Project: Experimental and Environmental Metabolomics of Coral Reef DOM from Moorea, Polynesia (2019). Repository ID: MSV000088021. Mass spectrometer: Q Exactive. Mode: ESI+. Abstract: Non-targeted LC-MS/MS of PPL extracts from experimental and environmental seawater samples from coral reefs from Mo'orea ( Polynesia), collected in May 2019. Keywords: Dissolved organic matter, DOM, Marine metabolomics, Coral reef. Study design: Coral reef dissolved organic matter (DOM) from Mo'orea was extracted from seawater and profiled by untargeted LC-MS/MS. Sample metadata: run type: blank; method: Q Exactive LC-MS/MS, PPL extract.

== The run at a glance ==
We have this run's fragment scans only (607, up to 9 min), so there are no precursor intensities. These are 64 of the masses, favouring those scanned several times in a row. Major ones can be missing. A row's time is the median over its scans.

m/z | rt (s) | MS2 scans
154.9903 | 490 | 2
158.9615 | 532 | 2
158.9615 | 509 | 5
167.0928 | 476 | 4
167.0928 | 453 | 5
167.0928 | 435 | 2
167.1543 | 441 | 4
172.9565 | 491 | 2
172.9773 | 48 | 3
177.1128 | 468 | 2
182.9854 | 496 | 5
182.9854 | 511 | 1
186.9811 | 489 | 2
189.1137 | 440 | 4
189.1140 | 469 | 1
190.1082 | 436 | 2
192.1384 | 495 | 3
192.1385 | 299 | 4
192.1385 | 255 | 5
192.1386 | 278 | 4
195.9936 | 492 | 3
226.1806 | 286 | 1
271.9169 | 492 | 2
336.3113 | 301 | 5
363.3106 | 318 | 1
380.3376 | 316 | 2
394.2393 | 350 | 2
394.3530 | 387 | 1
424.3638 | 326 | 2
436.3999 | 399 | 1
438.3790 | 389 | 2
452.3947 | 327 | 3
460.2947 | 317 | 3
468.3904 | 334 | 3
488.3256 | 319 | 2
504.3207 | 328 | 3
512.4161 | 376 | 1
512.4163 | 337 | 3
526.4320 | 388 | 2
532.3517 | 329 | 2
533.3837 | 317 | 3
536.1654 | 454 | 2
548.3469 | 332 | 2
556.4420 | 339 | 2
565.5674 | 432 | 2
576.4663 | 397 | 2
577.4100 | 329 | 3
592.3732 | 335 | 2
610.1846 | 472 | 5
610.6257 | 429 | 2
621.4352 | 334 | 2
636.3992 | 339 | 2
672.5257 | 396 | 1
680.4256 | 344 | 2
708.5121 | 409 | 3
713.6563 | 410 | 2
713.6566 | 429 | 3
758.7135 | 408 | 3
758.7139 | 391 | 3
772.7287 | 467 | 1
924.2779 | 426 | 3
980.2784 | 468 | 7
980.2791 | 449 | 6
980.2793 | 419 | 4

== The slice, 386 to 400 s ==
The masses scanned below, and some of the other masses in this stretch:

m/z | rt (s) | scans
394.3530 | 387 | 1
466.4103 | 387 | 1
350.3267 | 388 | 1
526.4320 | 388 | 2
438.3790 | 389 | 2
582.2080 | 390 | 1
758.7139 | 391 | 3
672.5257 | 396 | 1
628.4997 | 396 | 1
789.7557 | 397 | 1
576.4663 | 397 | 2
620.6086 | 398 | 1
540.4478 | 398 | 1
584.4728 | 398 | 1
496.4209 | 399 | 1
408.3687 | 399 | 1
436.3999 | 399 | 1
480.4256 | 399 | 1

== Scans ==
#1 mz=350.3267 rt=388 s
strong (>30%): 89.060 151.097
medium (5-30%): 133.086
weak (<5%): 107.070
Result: Tentatively 2-[2-(2-tridecoxyethoxy)ethoxy]ethanol, CCCCCCCCCCCCCOCCOCCOCCO or a related isomer (C19H40O4, [M+NH4]+). Confidence 0.50. Likely class: Organooxygen compounds.

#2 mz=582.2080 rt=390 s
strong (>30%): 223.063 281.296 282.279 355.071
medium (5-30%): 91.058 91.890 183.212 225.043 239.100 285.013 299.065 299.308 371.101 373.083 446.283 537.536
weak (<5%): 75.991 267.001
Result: Reads as siloxane background ion. Confidence 0.95.

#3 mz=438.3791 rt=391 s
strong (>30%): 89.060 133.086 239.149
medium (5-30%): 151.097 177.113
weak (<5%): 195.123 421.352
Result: C23H52NO6+; most likely C23H48O6 as [M+NH4]+. No structure assigned. Confidence 0.88. Likely class: Organooxygen compounds.
Structure candidates for C23H48O6 [M+NH4]+, most likely first: 20% 2-[2-[2-[2-(2-tridecoxyethoxy)ethoxy]ethoxy]ethoxy]ethanol, CCCCCCCCCCCCCOCCOCCOCCOCCOCCO; 11% CCCCCCCCCCCC(C)OCCOCCOCCOCCOCCO (in silico); 69% not listed

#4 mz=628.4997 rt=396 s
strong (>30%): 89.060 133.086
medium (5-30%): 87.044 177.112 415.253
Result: Tentatively CCCCCCCCCCCCCCOCCOCCOCCOCCOCCOCCOCCOCCOCCO or a related isomer (C32H66O10, [M+NH4]+). Confidence 0.66. Likely class: Organooxygen compounds.

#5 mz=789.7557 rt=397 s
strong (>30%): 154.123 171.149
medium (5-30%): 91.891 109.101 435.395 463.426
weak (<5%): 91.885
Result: Small ions: 171.149 C9H19N2O+, 154.123 C9H16NO+, 109.101 C8H13+. No formula scored well. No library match.

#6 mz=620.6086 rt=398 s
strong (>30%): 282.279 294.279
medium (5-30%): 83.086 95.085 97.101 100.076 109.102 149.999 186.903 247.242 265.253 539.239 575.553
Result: Small ions: 109.102 C8H13+, 100.076 C5H10NO+, 97.101 C7H13+, 95.085 C7H11+, 83.086 C6H11+. No formula scored well. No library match.

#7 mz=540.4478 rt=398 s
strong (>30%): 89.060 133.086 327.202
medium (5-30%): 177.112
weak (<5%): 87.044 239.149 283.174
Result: Tentatively CCCCCCCCCCCCCCOCCOCCOCCOCCOCCOCCOCCO or a related isomer (C28H58O8, [M+NH4]+). Confidence 0.61. Likely class: Organooxygen compounds.

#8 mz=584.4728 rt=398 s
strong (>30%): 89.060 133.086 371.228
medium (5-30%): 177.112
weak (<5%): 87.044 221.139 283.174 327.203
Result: Tentatively CCCCCCCCCCCCCCOCCOCCOCCOCCOCCOCCOCCOCCO or a related isomer (C30H62O9, [M+NH4]+). Confidence 0.60. Likely class: Organooxygen compounds.

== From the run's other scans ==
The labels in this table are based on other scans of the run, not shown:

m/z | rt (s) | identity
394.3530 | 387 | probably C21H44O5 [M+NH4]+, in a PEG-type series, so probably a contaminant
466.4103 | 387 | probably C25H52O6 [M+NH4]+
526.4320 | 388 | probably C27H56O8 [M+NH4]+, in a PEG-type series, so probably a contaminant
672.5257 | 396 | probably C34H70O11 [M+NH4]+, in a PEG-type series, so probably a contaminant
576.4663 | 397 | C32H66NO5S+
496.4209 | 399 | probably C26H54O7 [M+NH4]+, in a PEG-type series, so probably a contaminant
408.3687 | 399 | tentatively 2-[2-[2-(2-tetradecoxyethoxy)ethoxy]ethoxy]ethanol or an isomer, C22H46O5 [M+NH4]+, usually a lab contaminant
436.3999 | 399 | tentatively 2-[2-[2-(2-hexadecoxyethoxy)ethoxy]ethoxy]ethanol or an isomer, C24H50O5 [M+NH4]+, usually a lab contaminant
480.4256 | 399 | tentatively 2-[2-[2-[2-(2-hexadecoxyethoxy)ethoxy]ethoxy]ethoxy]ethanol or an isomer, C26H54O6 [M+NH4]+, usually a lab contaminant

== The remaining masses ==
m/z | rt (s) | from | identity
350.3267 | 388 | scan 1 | tentatively 2-[2-(2-tridecoxyethoxy)ethoxy]ethanol or an isomer, C19H40O4 [M+NH4]+, usually a lab contaminant
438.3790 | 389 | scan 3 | probably C23H48O6 [M+NH4]+, in a PEG-type series, so probably a contaminant
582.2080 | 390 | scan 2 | probably a siloxane background ion
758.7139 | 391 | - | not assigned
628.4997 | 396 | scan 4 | tentatively CCCCCCCCCCCCCCOCCOCCOCCOCCOCCOCCOCCOCCOCCO or an isomer, C32H66O10 [M+NH4]+, usually a lab contaminant
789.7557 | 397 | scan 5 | not assigned
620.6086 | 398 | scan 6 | not assigned
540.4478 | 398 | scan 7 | tentatively CCCCCCCCCCCCCCOCCOCCOCCOCCOCCOCCOCCO or an isomer, C28H58O8 [M+NH4]+, usually a lab contaminant
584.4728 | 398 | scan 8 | tentatively CCCCCCCCCCCCCCOCCOCCOCCOCCOCCOCCOCCOCCO or an isomer, C30H62O9 [M+NH4]+, usually a lab contaminant